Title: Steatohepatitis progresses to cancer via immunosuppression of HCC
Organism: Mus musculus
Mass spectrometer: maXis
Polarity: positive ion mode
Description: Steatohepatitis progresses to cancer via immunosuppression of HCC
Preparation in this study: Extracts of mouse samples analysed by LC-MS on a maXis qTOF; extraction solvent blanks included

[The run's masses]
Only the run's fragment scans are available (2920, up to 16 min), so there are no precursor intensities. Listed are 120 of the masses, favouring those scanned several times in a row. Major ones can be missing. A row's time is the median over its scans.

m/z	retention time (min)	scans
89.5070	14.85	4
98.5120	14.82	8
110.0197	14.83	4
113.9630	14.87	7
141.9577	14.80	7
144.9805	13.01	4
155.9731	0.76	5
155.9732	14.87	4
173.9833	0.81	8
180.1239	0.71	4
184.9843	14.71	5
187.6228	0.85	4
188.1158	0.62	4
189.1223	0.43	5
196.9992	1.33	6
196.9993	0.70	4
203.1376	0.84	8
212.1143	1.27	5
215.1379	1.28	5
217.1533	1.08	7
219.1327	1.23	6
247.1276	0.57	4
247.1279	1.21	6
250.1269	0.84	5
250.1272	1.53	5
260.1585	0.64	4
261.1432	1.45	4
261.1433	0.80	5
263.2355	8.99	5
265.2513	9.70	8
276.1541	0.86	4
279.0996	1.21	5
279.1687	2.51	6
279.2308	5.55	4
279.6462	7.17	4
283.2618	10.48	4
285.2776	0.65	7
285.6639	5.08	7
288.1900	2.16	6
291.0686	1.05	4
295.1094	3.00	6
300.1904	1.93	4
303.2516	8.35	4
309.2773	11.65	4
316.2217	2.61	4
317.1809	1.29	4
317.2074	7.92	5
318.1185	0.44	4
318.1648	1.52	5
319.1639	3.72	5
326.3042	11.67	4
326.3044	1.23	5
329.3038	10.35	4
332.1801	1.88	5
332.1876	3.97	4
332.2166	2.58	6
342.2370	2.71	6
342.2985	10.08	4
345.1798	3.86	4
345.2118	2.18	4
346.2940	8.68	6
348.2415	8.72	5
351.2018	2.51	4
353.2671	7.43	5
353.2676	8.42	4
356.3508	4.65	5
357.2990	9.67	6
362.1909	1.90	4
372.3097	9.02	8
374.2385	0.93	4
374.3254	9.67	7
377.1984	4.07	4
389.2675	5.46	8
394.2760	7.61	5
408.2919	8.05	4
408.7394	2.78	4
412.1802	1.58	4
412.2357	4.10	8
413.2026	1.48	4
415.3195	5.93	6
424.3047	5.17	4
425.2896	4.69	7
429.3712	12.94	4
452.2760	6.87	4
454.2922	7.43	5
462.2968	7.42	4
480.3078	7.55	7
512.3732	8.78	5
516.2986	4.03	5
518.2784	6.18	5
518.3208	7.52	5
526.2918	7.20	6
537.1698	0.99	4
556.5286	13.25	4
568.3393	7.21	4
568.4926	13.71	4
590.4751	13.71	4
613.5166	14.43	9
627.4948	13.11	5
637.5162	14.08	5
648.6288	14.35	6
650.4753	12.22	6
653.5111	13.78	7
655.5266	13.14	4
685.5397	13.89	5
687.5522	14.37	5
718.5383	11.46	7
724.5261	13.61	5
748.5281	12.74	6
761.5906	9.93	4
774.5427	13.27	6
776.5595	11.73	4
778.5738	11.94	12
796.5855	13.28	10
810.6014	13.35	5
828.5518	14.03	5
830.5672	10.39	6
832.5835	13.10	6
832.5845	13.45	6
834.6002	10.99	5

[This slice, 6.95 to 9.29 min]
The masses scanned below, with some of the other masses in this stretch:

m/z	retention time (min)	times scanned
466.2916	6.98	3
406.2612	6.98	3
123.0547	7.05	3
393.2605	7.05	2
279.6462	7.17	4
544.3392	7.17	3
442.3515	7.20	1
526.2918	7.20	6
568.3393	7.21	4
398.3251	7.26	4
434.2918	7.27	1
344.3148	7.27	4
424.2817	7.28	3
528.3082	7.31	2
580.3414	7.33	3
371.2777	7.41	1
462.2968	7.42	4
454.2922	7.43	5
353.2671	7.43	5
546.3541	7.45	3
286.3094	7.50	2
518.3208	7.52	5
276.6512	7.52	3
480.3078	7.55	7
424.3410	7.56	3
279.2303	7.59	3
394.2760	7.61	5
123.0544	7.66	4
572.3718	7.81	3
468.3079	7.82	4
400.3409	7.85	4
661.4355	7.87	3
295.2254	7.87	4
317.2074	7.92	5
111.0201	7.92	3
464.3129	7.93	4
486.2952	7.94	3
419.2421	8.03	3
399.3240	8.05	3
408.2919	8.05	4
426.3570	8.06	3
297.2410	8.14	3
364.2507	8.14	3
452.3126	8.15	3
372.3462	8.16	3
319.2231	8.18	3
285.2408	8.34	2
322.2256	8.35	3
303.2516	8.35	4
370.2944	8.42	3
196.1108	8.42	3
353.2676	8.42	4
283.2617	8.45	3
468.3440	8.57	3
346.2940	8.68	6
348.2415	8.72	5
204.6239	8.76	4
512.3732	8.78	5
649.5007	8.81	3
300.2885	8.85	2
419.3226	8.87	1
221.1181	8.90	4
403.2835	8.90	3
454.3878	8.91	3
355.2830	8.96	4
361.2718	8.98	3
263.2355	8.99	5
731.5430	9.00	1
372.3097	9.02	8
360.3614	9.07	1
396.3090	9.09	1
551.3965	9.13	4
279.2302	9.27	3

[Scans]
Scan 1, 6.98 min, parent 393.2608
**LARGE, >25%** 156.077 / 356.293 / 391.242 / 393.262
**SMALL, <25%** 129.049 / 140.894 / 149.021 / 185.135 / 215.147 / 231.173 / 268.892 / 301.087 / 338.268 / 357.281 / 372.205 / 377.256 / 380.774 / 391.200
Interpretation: Ion formula probably C21H38NaO5+. A better scan would help confirm this. Much of the strong signal is not assigned to this ion.

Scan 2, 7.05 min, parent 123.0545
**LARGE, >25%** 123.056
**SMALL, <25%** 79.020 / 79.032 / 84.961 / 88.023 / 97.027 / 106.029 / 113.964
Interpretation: Ion formula probably C6H7N2O+. A better scan would help confirm this.

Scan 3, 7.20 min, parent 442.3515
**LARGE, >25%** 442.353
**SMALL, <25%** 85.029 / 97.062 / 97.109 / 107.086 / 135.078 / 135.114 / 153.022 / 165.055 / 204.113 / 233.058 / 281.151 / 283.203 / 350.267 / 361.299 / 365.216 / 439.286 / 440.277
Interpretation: Level 3: CAR 18:1;O | C25H47NO5 | [M+H]+. Only the carbons, unsaturation and extra oxygens of the chain are known.
Annotated peaks: 85.029 C4H5O2+ | 107.086 C8H11+ | 165.055 C9H9O3+ | 442.353 C25H48NO5+ precursor

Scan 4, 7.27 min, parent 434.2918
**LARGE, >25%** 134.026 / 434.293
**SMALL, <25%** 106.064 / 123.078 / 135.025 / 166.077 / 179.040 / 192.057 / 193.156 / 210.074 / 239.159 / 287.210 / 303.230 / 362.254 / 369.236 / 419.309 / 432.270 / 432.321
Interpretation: Ion formula probably C22H44NO5S+. A better scan would help confirm this. (p = 0.69).
Annotated peaks: 106.064 C7H8N+ | 134.026 C4H8NO2S+ | 135.025 C8H7S+ | 303.230 C20H31O2+ | 434.293 C22H44NO5S+ precursor

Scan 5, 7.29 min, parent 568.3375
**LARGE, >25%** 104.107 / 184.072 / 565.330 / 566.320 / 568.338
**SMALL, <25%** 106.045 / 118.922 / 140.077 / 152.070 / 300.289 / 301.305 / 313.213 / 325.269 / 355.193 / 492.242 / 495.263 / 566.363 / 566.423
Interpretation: Fragments are those of a lysophosphatidylcholine. Mass fits LPC 22:6, C30H50NO7P, as [M+H]+. Double-bond position and branching are not determined.
Annotated peaks: 104.107 C5H14NO+ | 152.070 C8H10NO2+ | 184.072 C5H15NO4P+ | 300.289 C18H38NO2+ | 568.338 C30H51NO7P+ precursor

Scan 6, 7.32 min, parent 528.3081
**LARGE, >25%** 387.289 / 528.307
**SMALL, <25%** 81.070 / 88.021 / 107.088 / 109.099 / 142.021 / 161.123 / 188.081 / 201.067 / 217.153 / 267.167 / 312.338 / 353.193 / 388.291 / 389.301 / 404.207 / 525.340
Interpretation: Lipid: LPE 22:5 (C27H46NO7P, [M+H]+).
Annotated peaks: 81.070 C6H9+ | 201.067 C9H14O3P+ | 387.289 C25H39O3+ | 389.301 C25H41O3+ | 528.307 C27H47NO7P+ precursor

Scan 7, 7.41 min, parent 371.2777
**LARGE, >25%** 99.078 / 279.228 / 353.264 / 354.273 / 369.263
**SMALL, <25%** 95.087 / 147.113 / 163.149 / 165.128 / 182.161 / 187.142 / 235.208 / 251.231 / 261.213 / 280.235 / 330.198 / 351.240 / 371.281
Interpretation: Ion formula probably C21H39O5+. A better scan would help confirm this.

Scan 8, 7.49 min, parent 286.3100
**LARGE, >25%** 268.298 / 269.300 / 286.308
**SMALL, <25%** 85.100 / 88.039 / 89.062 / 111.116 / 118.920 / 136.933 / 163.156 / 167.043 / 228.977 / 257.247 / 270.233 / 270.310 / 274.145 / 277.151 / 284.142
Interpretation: Tentatively the lipid SPB 18:0;O (C18H39NO, [M+H]+).

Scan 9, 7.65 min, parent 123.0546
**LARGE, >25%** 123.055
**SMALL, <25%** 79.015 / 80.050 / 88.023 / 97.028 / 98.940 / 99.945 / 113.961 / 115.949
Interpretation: Ion formula probably C6H7N2O+. A better scan would help confirm this.

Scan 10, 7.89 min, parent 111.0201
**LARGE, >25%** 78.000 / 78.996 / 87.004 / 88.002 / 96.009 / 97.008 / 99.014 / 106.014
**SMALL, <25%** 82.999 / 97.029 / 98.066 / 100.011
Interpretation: Low-mass fragments fit 96.009 C4H2NO2+. Formula: undetermined. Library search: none.

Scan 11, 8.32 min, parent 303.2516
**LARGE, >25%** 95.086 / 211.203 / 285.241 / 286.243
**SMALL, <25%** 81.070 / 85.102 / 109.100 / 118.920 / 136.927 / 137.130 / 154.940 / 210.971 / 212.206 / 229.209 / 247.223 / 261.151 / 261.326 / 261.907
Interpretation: Tentatively the lipid MG 14:0 (C17H34O4, [M+H]+). A better scan would help confirm this. (p = 0.52).
Annotated peaks: 81.070 C6H9+ | 85.102 C6H13+ | 95.086 C7H11+ | 109.100 C8H13+ | 211.203 C14H27O+ (loss of C3H8O3) | 285.241 C17H33O3+ (loss of H2O)

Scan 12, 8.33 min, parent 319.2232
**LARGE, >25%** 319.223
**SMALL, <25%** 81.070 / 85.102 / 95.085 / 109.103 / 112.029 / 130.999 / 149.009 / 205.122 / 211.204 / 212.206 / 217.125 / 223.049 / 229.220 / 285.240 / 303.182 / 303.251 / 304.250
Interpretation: Ion formula probably C20H31O3+. A better scan would help confirm this.

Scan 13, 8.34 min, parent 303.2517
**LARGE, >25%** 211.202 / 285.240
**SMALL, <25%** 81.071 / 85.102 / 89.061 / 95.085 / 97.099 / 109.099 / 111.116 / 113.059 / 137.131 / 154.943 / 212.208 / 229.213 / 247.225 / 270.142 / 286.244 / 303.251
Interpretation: The ion is C17H35O4+. A better scan would help confirm this. Much of the strong signal is not assigned to this ion.

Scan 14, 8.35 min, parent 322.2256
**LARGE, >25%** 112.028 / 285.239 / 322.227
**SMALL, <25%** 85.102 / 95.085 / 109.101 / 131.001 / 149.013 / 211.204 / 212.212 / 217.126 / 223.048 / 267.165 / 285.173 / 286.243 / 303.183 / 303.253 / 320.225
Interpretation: Low-mass fragments fit 109.101 C8H13+, 95.085 C7H11+, 85.102 C6H13+. Formula: undetermined. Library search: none.

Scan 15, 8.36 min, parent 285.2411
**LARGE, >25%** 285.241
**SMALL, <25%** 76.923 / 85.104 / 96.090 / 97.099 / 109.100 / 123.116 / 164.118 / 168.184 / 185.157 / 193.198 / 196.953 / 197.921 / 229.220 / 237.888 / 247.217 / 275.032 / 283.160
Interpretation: Ion formula probably C17H33O3+. A better scan would help confirm this.

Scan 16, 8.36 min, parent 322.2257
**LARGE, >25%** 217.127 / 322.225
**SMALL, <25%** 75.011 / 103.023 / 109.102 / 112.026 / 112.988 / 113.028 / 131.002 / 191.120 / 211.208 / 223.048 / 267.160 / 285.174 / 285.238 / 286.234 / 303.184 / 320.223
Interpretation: Low-mass fragments fit 109.102 C8H13+. Formula: undetermined. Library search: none.

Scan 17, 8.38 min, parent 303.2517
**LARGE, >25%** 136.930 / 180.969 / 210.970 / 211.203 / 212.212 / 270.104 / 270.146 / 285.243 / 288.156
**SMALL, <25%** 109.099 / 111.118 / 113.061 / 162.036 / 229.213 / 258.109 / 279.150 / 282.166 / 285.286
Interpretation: The ion is C17H35O4+. Much of the strong signal is not assigned to this ion.

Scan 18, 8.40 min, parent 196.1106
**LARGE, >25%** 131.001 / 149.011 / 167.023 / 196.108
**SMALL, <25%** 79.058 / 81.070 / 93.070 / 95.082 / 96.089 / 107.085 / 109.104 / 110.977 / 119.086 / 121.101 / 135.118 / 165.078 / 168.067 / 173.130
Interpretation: Low-mass fragments fit 121.101 C9H13+, 119.086 C9H11+, 93.070 C7H9+, 81.070 C6H9+. Formula: undetermined. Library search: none.

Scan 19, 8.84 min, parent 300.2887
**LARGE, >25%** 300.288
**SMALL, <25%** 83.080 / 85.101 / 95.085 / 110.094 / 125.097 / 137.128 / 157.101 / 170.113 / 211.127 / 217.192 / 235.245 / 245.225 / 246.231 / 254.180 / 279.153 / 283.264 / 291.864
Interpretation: Ion formula probably C18H38NO2+.

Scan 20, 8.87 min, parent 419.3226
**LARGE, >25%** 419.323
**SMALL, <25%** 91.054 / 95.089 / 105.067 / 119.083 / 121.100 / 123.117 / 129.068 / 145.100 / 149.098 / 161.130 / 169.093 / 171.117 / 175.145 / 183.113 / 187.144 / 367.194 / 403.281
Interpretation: Low-mass fragments fit 123.117 C9H15+, 91.054 C7H7+. Often a marker: 91.054 (benzyl or tropylium); isomers are possible. Formula: undetermined. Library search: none.

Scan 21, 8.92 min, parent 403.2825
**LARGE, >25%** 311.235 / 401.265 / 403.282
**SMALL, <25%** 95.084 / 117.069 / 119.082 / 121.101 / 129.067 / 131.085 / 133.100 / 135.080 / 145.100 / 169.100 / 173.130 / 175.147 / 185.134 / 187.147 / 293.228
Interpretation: Ion formula probably C25H39O4+. (p = 0.57).
Annotated peaks: 95.084 C7H11+ | 117.069 C9H9+ | 121.101 C9H13+ | 131.085 C10H11+ | 133.100 C10H13+ | 135.080 C9H11O+ | 145.100 C11H13+ | 169.100 C13H13+ | 175.147 C13H19+ | 187.147 C14H19+ | 293.228 C22H29+ | 311.235 C22H31O+ (loss of C3H8O3) | 403.282 C25H39O4+ precursor

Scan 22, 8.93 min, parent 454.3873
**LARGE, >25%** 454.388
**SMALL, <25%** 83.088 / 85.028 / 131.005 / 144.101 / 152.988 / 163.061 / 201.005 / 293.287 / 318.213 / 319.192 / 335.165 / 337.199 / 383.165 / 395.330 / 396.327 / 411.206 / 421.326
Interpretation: Ion formula probably C27H52NO4+. A better scan would help confirm this.

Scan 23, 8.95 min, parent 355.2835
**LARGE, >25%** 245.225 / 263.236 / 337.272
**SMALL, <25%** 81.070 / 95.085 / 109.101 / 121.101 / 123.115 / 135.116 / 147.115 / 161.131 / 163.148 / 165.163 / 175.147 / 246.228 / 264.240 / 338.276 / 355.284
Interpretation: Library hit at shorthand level: MG 18:2 | C21H38O4 | [M+H]+. The chain is known only by its carbons and double bonds. (monoacylglycerol).
Annotated peaks: 81.070 C6H9+ | 95.085 C7H11+ | 109.101 C8H13+ | 121.101 C9H13+ | 123.115 C9H15+ | 135.116 C10H15+ | 147.115 C11H15+ | 161.131 C12H17+ | 163.148 C12H19+ | 165.163 C12H21+ | 175.147 C13H19+ | 245.225 C18H29+ | 263.236 C18H31O+ (loss of C3H8O3) | 337.272 C21H37O3+ (loss of H2O) | 355.284 C21H39O4+ precursor

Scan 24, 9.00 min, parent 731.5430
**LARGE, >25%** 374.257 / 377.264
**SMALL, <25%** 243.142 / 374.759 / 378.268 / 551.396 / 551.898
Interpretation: Comes out with scan 23, and the two masses fit one molecule, C21H38O4, as [M+H]+ there and [2M+Na]+ here. The ion is then C42H76NaO8+.
Annotated peaks: 551.396 C32H55O7+

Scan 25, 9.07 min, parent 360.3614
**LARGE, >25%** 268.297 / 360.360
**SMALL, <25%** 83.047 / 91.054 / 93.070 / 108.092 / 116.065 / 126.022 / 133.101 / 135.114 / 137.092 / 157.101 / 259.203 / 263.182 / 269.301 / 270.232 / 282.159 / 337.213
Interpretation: Tentatively Cetalkonium, CCCCCCCCCCCCCCCC[N+](C)(C)Cc1ccccc1 or a related isomer (C25H46N, [M]+). (p = 0.58). Class: Benzene and substituted derivatives.
Annotated peaks: 91.054 C7H7+ | 93.070 C7H9+ | 133.101 C10H13+ | 268.297 C18H38N+ (loss of C7H8) | 360.360 C25H46N+ precursor

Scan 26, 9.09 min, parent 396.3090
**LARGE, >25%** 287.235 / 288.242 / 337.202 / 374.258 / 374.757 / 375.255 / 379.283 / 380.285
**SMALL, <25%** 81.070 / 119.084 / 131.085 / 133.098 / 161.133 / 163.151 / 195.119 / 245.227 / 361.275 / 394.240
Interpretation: The ion is C23H42NO4+. Much of the strong signal is not assigned to this ion.

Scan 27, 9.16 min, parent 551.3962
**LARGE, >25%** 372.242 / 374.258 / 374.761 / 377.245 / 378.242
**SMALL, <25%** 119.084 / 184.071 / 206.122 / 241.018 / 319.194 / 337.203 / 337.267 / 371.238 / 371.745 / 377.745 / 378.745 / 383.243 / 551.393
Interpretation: Ion formula probably C31H56N2O4P+. This ion alone may not settle the call. (p = 0.55).
Annotated peaks: 119.084 C9H11+ | 184.071 C5H15NO4P+ | 383.243 C20H36N2O3P+ | 551.393 C31H56N2O4P+ precursor

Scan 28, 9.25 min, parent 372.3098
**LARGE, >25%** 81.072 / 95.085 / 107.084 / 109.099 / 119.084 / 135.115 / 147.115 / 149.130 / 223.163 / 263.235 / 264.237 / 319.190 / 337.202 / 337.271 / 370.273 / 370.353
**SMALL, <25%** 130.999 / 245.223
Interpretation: This mass peaks at the same time as that of scan 23, and together they fit one molecule, C21H38O4, as [M+H]+ there and [M+NH4]+ here. That would make the ion C21H42NO4+.

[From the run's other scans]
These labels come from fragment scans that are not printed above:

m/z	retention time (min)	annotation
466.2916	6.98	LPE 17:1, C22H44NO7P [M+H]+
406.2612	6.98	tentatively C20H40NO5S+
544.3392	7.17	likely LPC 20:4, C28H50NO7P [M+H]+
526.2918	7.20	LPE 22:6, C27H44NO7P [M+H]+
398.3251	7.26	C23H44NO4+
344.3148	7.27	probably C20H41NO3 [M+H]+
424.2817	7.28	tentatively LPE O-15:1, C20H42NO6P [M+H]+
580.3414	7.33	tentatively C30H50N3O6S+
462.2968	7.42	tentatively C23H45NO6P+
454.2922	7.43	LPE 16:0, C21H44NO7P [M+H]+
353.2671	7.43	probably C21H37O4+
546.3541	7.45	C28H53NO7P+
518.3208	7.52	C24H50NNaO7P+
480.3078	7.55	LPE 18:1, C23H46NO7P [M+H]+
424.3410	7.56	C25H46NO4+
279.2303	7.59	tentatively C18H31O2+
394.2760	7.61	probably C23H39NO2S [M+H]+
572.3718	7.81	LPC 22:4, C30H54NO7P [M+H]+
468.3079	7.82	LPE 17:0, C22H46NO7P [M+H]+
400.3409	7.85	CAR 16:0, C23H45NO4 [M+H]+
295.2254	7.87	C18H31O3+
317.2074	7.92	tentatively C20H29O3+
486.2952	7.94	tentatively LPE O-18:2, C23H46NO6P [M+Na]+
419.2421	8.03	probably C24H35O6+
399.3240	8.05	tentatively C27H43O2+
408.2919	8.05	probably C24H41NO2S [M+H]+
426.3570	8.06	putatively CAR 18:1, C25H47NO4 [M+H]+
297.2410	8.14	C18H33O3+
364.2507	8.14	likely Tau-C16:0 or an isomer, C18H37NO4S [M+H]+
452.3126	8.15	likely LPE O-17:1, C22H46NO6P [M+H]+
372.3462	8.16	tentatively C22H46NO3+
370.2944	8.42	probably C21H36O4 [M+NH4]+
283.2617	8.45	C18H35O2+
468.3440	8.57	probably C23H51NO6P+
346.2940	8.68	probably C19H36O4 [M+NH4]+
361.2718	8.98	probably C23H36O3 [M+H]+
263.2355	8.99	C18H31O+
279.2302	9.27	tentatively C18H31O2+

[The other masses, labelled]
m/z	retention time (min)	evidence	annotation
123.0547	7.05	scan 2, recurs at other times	tentatively C6H7N2O+ (perhaps background, or a peak's tail)
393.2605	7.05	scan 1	tentatively C21H38NaO5+ (the spectrum may be mixed)
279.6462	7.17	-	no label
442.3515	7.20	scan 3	CAR 18:1;O, C25H47NO5 [M+H]+
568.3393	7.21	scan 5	LPC 22:6, C30H50NO7P [M+H]+
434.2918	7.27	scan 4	tentatively C22H44NO5S+
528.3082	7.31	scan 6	LPE 22:5, C27H46NO7P [M+H]+
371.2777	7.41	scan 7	tentatively C21H39O5+
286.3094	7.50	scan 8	tentatively SPB 18:0;O, C18H39NO [M+H]+
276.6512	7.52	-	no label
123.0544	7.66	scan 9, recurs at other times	tentatively C6H7N2O+ (perhaps background, or a peak's tail)
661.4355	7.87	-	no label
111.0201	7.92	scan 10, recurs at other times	no label (perhaps background, or a peak's tail)
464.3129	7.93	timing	probably [M+H]+ of the molecule that gives 486.2952 (tentatively LPE O-18:2)
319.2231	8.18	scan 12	tentatively C20H31O3+
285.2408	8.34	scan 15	tentatively C17H33O3+
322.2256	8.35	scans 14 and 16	no label
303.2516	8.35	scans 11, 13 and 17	tentatively MG 14:0, C17H34O4 [M+H]+
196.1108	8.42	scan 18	no label
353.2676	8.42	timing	probably [M+H]+ of the molecule that gives 370.2944 (C21H36O4)
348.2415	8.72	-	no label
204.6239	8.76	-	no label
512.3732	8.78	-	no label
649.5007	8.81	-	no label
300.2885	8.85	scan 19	tentatively C18H38NO2+
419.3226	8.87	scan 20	no label
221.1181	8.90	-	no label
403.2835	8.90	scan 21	tentatively C25H39O4+
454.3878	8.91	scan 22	tentatively C27H52NO4+
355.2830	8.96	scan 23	putatively MG 18:2, C21H38O4 [M+H]+
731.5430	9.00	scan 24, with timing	probably [2M+Na]+ of the molecule that gives 355.2830 (putatively MG 18:2)
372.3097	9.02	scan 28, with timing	probably [M+NH4]+ of the molecule that gives 355.2830 (putatively MG 18:2)
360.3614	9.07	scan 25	tentatively Cetalkonium or an isomer, C25H46N [M]+, usually a lab contaminant
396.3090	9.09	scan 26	probably C23H42NO4+ (the spectrum may be mixed)
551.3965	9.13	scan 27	tentatively C31H56N2O4P+

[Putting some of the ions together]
- At 7.94 min, 2 masses probably come from one molecule, tentatively LPE O-18:2 (C23H46NO6P): 486.2952 [M+Na]+ and 464.3129 [M+H]+.
- At 8.42 min, 2 masses probably come from one molecule, C21H36O4: 370.2944 [M+NH4]+ and 353.2676 [M+H]+.
- At 8.96 min, 3 masses probably come from one molecule, putatively MG 18:2 (C21H38O4): 355.2830 [M+H]+, 372.3097 [M+NH4]+ and 731.5430 [2M+Na]+.